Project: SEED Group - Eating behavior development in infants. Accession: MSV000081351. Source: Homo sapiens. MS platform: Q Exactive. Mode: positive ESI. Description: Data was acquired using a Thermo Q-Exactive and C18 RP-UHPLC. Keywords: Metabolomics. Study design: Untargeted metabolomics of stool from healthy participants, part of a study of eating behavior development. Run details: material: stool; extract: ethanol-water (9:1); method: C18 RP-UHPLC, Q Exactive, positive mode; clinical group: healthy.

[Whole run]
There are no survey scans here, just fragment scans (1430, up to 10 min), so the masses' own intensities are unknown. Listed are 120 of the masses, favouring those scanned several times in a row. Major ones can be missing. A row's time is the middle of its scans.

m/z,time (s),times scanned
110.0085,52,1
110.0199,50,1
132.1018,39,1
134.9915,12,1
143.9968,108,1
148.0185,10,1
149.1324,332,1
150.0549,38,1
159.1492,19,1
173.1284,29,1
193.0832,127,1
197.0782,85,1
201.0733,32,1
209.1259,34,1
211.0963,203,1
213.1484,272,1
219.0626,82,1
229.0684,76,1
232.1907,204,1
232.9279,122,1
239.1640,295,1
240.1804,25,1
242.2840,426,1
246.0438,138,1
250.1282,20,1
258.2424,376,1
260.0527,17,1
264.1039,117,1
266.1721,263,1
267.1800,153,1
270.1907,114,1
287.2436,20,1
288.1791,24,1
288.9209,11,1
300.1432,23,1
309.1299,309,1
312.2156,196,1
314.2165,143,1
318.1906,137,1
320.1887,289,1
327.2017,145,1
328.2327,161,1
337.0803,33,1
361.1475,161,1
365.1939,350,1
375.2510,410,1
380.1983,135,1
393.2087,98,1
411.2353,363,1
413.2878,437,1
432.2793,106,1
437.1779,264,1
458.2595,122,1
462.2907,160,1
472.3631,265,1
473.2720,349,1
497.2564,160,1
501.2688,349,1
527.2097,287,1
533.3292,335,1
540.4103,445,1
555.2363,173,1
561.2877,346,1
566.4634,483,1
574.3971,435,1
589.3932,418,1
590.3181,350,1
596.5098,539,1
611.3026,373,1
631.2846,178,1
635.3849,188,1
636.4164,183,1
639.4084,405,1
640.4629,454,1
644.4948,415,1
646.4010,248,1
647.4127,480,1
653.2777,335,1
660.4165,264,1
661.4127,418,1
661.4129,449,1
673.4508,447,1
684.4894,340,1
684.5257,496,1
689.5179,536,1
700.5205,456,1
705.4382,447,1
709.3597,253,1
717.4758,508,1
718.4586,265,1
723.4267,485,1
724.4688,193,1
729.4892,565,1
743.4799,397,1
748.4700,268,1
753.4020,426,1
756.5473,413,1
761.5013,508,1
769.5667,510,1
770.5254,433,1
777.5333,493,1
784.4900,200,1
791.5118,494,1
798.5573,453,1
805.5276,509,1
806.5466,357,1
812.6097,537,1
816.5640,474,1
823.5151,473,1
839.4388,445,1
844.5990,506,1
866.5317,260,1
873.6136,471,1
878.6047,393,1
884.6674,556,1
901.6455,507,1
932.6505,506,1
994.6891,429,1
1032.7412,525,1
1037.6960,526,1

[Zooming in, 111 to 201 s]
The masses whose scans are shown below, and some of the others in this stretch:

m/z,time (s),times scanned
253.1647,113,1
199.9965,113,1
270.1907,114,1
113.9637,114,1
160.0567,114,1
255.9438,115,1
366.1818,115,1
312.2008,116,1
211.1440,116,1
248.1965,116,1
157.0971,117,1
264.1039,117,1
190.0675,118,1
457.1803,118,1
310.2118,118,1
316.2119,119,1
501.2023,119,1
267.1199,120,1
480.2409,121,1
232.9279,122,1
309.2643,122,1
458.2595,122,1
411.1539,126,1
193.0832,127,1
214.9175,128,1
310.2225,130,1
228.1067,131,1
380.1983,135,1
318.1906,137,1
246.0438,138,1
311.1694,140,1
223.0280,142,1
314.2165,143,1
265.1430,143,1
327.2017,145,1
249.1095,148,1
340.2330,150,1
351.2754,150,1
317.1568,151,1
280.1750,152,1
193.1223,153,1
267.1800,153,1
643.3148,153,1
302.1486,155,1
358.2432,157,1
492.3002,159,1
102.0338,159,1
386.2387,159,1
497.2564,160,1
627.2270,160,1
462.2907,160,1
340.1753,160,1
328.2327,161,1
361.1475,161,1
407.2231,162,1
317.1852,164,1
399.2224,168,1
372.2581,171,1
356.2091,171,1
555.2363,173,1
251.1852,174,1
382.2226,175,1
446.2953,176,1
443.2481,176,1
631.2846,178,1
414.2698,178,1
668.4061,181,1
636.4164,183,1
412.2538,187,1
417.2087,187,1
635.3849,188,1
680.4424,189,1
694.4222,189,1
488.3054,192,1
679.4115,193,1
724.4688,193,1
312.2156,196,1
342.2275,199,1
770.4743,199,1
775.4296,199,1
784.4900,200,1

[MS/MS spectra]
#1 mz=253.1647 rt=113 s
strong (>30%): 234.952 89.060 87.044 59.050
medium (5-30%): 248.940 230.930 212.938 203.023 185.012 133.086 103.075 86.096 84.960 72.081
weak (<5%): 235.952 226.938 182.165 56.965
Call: [M+H]+ of C11H24O6; best candidate, uncertain: 2,5,8,11,14-Pentaoxahexadecan-16-ol, COCCOCCOCCOCCOCCO. (p = 0.55).
Possible structures for C11H24O6 [M+H]+ (probability): 2,5,8,11,14-Pentaoxahexadecan-16-ol, COCCOCCOCCOCCOCCO, p=0.55; not listed, p=0.45
Assigned peaks: 103.075: C5H11O2+; 89.060: C4H9O2+; 87.044: C4H7O2+; 59.050: C3H7O+

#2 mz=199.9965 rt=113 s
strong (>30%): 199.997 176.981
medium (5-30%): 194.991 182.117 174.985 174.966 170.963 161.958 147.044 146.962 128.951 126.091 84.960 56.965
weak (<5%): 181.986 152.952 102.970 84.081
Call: Likely inorganic or metal-containing ion. (p = 0.80)

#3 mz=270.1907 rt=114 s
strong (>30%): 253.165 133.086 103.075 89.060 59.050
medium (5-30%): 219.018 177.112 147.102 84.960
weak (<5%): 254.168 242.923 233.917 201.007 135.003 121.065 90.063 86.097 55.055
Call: Elutes with scan 1, and the two masses fit one molecule, C11H24O6, as [M+H]+ there and [M+NH4]+ here. Best structure, with high confidence: 2,5,8,11,14-Pentaoxahexadecan-16-ol, COCCOCCOCCOCCOCCO (C11H24O6, [M+NH4]+). (p = 0.91). Likely class: Organooxygen compounds.
Possible structures for C11H24O6 [M+NH4]+ (probability): 2,5,8,11,14-Pentaoxahexadecan-16-ol, COCCOCCOCCOCCOCCO, p=0.91; not listed, p=0.09
Assigned peaks: 253.165: C11H25O6+ (loss of NH3); 177.112: C8H17O4+; 147.102: C7H15O3+ from *CCOCCOCCOC; 121.065: C8H9O+; 103.075: C5H11O2+ from *CCOCCOC; 89.060: C4H9O2+; 59.050: C3H7O+

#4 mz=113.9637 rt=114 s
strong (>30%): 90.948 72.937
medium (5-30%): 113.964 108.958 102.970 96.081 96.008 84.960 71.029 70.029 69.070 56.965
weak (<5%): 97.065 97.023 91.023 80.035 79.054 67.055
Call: Likely iron adduct ion: FeC2H4NO+. (p = 0.97)

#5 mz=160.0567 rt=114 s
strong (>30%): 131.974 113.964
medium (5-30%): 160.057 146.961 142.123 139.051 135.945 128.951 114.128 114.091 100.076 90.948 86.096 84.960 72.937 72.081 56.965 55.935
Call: Formula: undetermined. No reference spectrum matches.

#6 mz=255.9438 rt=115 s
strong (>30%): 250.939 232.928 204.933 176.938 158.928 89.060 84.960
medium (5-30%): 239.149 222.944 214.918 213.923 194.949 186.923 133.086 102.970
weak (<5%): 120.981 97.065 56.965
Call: Likely inorganic or metal-containing ion. (p = 0.80)

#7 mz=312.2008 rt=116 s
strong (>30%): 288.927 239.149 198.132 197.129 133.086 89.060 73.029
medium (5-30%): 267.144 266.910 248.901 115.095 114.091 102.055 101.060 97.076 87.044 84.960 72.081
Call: Tentative composition C13H30NO7+. A better scan would help confirm this. (p = 0.90).
Assigned peaks: 267.144: C11H23O7+ (loss of C2H7N); 239.149: C10H23O6+ (loss of C3H7NO); 101.060: C5H9O2+; 89.060: C4H9O2+; 87.044: C4H7O2+; 73.029: C3H5O2+

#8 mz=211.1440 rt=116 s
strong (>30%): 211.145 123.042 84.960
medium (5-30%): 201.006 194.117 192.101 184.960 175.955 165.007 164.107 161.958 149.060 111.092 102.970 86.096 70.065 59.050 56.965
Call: Likely formula C11H15NO2 ([M+NH4]+, ion C11H19N2O2+). Much of the strong signal is not assigned to this ion.

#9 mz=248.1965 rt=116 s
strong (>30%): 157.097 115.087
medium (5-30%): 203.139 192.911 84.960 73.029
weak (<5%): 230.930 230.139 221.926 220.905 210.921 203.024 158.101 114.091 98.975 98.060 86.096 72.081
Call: Tentative composition C11H26N3O3+. Another ion of the same compound would help confirm this. Much of the strong signal is not assigned to this ion.

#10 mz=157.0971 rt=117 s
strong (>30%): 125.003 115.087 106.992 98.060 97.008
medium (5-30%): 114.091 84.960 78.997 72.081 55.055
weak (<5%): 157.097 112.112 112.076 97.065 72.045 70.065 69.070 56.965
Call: Likely formula C7H12N2O2 ([M+H]+, ion C7H13N2O2+). Much of the strong signal is not assigned to this ion.

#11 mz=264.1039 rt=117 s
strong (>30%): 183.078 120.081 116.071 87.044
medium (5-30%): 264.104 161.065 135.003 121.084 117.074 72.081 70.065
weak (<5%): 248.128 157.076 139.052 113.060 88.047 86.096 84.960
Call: Fragments with one fitting formula: 120.081 C8H10N+, 87.044 C4H7O2+, 72.081 C4H10N+, 70.065 C4H8N+. Often a marker: 120.081 (phenylalanine immonium); isomers are possible. Formula: undetermined. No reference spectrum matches.

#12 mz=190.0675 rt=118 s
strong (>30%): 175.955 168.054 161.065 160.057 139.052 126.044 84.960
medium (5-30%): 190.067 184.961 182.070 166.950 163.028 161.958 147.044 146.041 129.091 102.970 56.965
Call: Mass differences fit CH2O to 160.057. Fragments with one fitting formula: 129.091 C7H13O2+. Formula: undetermined. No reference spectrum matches.

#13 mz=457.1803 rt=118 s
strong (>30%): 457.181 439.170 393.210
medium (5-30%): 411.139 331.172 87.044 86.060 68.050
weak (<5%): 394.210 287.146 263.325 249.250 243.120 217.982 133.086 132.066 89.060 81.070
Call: Mass differences fit H2O to 439.170, C2H6O to 411.139. Fragments with one fitting formula: 132.066 C5H10NO3+, 89.060 C4H9O2+, 87.044 C4H7O2+, 86.060 C4H8NO+, 68.050 C4H6N+. Formula: undetermined. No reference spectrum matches.

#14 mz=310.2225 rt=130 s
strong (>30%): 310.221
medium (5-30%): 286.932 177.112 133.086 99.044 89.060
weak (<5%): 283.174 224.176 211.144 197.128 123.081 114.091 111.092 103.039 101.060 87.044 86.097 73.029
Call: Tentative composition C14H32NO6+. A better scan would help confirm this. (p = 0.73).
Assigned peaks: 310.221: precursor; 177.112: C8H17O4+; 123.081: C8H11O+; 114.091: C6H12NO+; 103.039: C4H7O3+; 101.060: C5H9O2+; 99.044: C5H7O2+; 89.060: C4H9O2+; 87.044: C4H7O2+; 86.097: C5H12N+; 73.029: C3H5O2+

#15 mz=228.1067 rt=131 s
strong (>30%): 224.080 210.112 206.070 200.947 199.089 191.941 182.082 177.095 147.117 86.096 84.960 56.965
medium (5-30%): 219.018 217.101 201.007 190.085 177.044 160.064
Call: Fragments with one fitting formula: 147.117 C11H15+, 86.096 C5H12N+. Often a marker: 86.096 (leucine or isoleucine immonium); isomers are possible. Formula: undetermined. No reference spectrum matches.

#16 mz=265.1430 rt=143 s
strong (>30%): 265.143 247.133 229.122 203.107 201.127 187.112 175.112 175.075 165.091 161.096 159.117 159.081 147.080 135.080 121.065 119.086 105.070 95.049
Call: Mass differences fit H2O to 247.133, 2 H2O to 229.122, CH2O2 + H2O to 201.127, C6H10O4 to 119.086. Fragments with one fitting formula: 165.091 C10H13O2+, 159.117 C12H15+, 135.080 C9H11O+, 121.065 C8H9O+, 119.086 C9H11+, 105.070 C8H9+, 95.049 C6H7O+. Formula: undetermined. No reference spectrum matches.

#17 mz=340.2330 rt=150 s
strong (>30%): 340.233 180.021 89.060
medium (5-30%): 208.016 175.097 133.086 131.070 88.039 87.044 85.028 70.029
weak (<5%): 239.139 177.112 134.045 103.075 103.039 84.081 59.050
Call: Tentative composition C15H34NO7+. Another ion of the same compound would help confirm this. (p = 0.85).
Assigned peaks: 340.233: precursor; 177.112: C8H17O4+; 175.097: C8H15O4+; 134.045: C4H8NO4+; 131.070: C6H11O3+; 103.075: C5H11O2+; 103.039: C4H7O3+; 89.060: C4H9O2+; 88.039: C3H6NO2+; 87.044: C4H7O2+; 85.028: C4H5O2+; 84.081: C5H10N+; 70.029: C3H4NO+; 59.050: C3H7O+

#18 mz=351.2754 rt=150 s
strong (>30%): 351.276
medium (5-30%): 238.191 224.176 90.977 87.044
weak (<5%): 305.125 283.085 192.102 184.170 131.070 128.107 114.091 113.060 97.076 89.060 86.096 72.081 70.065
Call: Fragments with one fitting formula: 131.070 C6H11O3+, 128.107 C7H14NO+, 114.091 C6H12NO+, 113.060 C6H9O2+, 97.076 C5H9N2+, 89.060 C4H9O2+, 87.044 C4H7O2+, 86.096 C5H12N+, 72.081 C4H10N+, 70.065 C4H8N+. Often a marker: 89.060 (polyethylene glycol unit), 86.096 (leucine or isoleucine immonium); isomers are possible. Formula: undetermined. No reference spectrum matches.

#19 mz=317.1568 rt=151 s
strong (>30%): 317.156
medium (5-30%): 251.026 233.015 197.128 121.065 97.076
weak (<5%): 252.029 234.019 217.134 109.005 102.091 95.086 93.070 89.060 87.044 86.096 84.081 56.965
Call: Tentative composition C13H26NaO7+. Another ion of the same compound would help confirm this.

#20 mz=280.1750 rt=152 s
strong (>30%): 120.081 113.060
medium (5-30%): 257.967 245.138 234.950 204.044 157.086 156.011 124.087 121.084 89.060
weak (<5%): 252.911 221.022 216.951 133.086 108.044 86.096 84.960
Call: The ion is C12H26NO6+. (p = 0.96).
Assigned peaks: 245.138: C12H21O5+ (loss of H2O + NH3); 113.060: C6H9O2+; 89.060: C4H9O2+

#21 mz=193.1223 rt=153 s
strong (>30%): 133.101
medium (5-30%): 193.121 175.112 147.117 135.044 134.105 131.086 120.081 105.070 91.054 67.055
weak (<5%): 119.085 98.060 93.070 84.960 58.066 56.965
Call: The ion is C12H17O2+. (p = 1.00).
Possible structures for C12H16O2 [M+H]+ (probability): CC(=O)OC1CC2CC1C1CC=CC21, p=0.21; C=C(C)C1C=CC2(C)OC(=O)CC2C1, p=0.06; not listed, p=0.73
Assigned peaks: 193.121: precursor; 175.112: C12H15O+ (loss of H2O); 147.117: C11H15+ (loss of CH2O2); 135.044: C8H7O2+ (loss of C4H10); 131.086: C10H11+ (loss of C2H6O2); 105.070: C8H9+ (loss of C4H8O2); 91.054: C7H7+; 67.055: C5H7+

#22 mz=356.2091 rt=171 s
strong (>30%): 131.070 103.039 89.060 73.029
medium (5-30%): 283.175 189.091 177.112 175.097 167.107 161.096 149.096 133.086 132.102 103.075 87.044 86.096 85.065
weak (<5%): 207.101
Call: Fragments with one fitting formula: 149.096 C10H13O+, 132.102 C6H14NO2+, 131.070 C6H11O3+, 103.075 C5H11O2+, 103.039 C4H7O3+, 89.060 C4H9O2+, 87.044 C4H7O2+, 86.096 C5H12N+, 85.065 C5H9O+, 73.029 C3H5O2+. Often a marker: 89.060 (polyethylene glycol unit); isomers are possible. Formula: undetermined. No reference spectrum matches.

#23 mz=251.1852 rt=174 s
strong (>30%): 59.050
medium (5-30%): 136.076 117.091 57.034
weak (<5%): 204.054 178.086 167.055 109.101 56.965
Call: Likely formula C12H26O5 ([M+H]+, ion C12H27O5+). (p = 0.97). Likely class: Organooxygen compounds.
Possible structures for C12H26O5 [M+H]+ (probability): Tetrapropylene glycol, CC(O)COC(C)COC(C)COC(C)CO, p=0.48; CC(O)COCC(C)OC(C)COCC(C)O, p=0.06; 3-[3-[3-(3-hydroxypropoxy)propoxy]propoxy]propan-1-ol, OCCCOCCCOCCCOCCCO, p=0.05; CC(O)COC(C)COCC(C)OCC(C)O, p=0.03; not listed, p=0.38
Assigned peaks: 117.091: C6H13O2+; 59.050: C3H7O+; 57.034: C3H5O+

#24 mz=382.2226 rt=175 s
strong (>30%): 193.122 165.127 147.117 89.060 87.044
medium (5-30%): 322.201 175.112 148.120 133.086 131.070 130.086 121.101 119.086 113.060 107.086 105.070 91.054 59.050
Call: Likely formula C20H31NO6 ([M+H]+, ion C20H32NO6+). (p = 0.86).
Assigned peaks: 322.201: C18H28NO4+ (loss of C2H4O2); 193.122: C12H17O2+; 175.112: C12H15O+; 165.127: C11H17O+; 147.117: C11H15+; 131.070: C6H11O3+; 130.086: C6H12NO2+; 121.101: C9H13+; 119.086: C9H11+; 113.060: C6H9O2+; 107.086: C8H11+; 105.070: C8H9+; 91.054: C7H7+; 89.060: C4H9O2+; 87.044: C4H7O2+; 59.050: C3H7O+

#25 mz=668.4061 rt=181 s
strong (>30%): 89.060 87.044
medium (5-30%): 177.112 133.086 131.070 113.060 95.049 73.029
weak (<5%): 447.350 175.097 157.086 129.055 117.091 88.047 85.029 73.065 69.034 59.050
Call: The ion is C28H62NO16+. Another ion of the same compound would help confirm this. (p = 0.91).
Assigned peaks: 177.112: C8H17O4+; 157.086: C8H13O3+; 131.070: C6H11O3+; 129.055: C6H9O3+; 113.060: C6H9O2+; 95.049: C6H7O+; 89.060: C4H9O2+; 87.044: C4H7O2+; 73.065: C4H9O+; 73.029: C3H5O2+

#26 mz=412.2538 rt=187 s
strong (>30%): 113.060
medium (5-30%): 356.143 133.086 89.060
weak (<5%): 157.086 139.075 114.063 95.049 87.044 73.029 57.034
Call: Likely formula C18H34O9 ([M+NH4]+, ion C18H38NO9+). (p = 0.97).
Possible structures for C18H34O9 [M+NH4]+ (probability): C=C(C)C(=O)OCCOCCOCCOCCOCCOCCOCCO, p=0.24; C#COCCOCCOCCOCCOCCOCCOCCOCCO, p=0.05; not listed, p=0.71
Assigned peaks: 113.060: C6H9O2+; 95.049: C6H7O+; 89.060: C4H9O2+

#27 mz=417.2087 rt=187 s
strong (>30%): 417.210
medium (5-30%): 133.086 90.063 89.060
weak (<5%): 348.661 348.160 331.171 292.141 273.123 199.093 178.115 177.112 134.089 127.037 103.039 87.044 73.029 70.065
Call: Elutes with scan 26, and together they fit one molecule, C18H34O9, as [M+NH4]+ there and [M+Na]+ here. So this ion is probably C18H34NaO9+.
Assigned peaks: 417.210: precursor; 177.112: C8H17O4+; 103.039: C4H7O3+; 89.060: C4H9O2+; 87.044: C4H7O2+; 73.029: C3H5O2+

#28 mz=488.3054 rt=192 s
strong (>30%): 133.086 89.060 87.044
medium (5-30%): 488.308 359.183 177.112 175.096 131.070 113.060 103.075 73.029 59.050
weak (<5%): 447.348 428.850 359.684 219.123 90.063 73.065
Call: Likely formula C21H42O11 ([M+NH4]+, ion C21H46NO11+). (p = 0.96).
Possible structures (probability): OCCOCCOCCOCCOCCOCCOCCOCCOCCOCC1CO1 as [M+NH4]+, p=0.12; COCCOCCOCCOCCOCCOCCOCCOCCOCCC(=O)OC as [M+NH4]+, p=0.09; NCOCCOCCOCCOCCOCCOCCOCCOCCOCCOCCO as [M+H]+, p=0.05; not listed, p=0.74
Assigned peaks: 488.308: precursor; 219.123: C10H19O5+; 177.112: C8H17O4+; 175.096: C8H15O4+; 131.070: C6H11O3+; 113.060: C6H9O2+; 103.075: C5H11O2+; 89.060: C4H9O2+; 87.044: C4H7O2+; 73.029: C3H5O2+; 59.050: C3H7O+

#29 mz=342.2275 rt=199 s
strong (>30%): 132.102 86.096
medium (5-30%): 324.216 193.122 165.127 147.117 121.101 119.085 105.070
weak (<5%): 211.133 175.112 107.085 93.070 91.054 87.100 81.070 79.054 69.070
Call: Level 3: related to FA 10:1 amide of leucine, with +C2H2O2 (+58.0055 Da). Likely C18H31NO5, observed as [M+H]+. Treat the relationship as a lead only.
Assigned peaks: 324.216: C18H30NO4+ (loss of H2O); 211.133: C12H19O3+; 193.122: C12H17O2+; 132.102: C6H14NO2+; 107.085: C8H11+; 93.070: C7H9+; 86.096: C5H12N+; 81.070: C6H9+; 79.054: C6H7+; 69.070: C5H9+

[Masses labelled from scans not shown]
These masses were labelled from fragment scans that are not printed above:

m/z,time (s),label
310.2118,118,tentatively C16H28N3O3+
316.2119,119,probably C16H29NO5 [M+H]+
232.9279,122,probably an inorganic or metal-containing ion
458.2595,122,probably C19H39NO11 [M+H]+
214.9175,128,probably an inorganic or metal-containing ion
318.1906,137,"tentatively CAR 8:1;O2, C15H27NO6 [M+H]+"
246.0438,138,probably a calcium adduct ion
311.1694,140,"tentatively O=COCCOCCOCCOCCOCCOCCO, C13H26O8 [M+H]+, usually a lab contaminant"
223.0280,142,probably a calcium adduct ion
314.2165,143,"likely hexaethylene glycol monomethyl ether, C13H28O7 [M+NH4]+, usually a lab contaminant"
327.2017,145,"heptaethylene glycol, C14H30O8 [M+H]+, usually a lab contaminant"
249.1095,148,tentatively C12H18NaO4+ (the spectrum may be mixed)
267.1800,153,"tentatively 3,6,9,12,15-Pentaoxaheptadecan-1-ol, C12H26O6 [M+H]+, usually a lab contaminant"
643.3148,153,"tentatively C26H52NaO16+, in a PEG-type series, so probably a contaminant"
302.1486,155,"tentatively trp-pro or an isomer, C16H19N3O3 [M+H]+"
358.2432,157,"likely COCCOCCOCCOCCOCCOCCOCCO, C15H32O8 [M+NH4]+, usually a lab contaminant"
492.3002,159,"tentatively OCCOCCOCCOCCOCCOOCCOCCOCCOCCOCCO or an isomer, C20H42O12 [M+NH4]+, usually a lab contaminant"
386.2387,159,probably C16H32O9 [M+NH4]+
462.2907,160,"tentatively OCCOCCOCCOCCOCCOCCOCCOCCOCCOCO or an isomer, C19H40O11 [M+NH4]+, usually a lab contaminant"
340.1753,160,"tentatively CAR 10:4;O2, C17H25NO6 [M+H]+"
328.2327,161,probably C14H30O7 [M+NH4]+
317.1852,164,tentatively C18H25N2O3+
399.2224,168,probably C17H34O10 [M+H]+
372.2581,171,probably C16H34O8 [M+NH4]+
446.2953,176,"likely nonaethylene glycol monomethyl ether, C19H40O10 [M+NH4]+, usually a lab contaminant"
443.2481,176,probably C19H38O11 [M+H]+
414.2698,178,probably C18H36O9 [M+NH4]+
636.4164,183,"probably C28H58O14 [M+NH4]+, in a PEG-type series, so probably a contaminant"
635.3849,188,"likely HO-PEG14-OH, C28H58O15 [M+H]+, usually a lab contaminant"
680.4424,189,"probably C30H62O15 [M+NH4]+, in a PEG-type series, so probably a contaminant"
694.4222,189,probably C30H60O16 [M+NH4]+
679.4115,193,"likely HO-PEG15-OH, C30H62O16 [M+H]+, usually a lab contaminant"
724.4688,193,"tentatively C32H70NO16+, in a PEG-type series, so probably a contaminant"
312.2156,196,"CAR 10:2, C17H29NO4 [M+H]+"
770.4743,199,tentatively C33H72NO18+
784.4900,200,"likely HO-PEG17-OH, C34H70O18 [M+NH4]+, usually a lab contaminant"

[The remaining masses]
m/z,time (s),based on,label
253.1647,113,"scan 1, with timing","probably [M+H]+ of the molecule that gives 270.1907 (2,5,8,11,14-Pentaoxahexadecan-16-ol), usually a lab contaminant"
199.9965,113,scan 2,probably an inorganic or metal-containing ion
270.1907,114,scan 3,"2,5,8,11,14-Pentaoxahexadecan-16-ol, C11H24O6 [M+NH4]+, usually a lab contaminant"
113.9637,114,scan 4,probably an iron adduct ion
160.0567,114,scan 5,no label
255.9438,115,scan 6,probably an inorganic or metal-containing ion
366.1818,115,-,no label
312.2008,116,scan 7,tentatively C13H30NO7+
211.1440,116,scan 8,probably C11H15NO2 [M+NH4]+ (the spectrum may be mixed)
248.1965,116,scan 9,tentatively C11H26N3O3+ (the spectrum may be mixed)
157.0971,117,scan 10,probably C7H12N2O2 [M+H]+ (the spectrum may be mixed)
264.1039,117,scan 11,no label
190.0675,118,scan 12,no label
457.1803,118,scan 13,no label
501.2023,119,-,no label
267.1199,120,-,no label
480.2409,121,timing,probably [M+Na]+ of the molecule that gives 458.2595 (C19H39NO11)
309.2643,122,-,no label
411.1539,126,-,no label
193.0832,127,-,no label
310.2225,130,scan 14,tentatively C14H32NO6+
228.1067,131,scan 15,no label
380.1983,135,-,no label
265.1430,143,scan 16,no label
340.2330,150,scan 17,tentatively C15H34NO7+
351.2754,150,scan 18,no label
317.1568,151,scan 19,tentatively C13H26NaO7+
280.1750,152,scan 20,C12H26NO6+
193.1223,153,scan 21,C12H17O2+
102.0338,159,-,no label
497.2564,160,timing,"probably [M+Na]+ of the molecule that gives 492.3002 (tentatively OCCOCCOCCOCCOCCOOCCOCCOCCOCCOCCO or an isomer), usually a lab contaminant"
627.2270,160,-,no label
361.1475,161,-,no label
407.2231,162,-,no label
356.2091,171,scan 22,no label
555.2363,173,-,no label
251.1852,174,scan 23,probably C12H26O5 [M+H]+
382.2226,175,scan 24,probably C20H31NO6 [M+H]+
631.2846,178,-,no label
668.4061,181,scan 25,probably C28H62NO16+
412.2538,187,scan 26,"probably C18H34O9 [M+NH4]+, in a PEG-type series, so probably a contaminant"
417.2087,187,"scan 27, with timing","probably [M+Na]+ of the molecule that gives 412.2538 (C18H34O9), in a PEG-type series, so probably a contaminant"
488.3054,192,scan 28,probably C21H42O11 [M+NH4]+
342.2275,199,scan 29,probably C18H31NO5 [M+H]+
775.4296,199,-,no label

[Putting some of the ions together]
- At 114 s, 2 masses probably come from one molecule, 2,5,8,11,14-Pentaoxahexadecan-16-ol (C11H24O6), usually a lab contaminant: 270.1907 [M+NH4]+ and 253.1647 [M+H]+.
- At 122 s, 2 masses probably come from one molecule, C19H39NO11: 458.2595 [M+H]+ and 480.2409 [M+Na]+.
- At 159 s, 2 masses probably come from one molecule, tentatively OCCOCCOCCOCCOCCOOCCOCCOCCOCCOCCO or an isomer (C20H42O12), usually a lab contaminant: 492.3002 [M+NH4]+ and 497.2564 [M+Na]+.
- At 187 s, 2 masses probably come from one molecule, C18H34O9, in a PEG-type series, so probably a contaminant: 412.2538 [M+NH4]+ and 417.2087 [M+Na]+.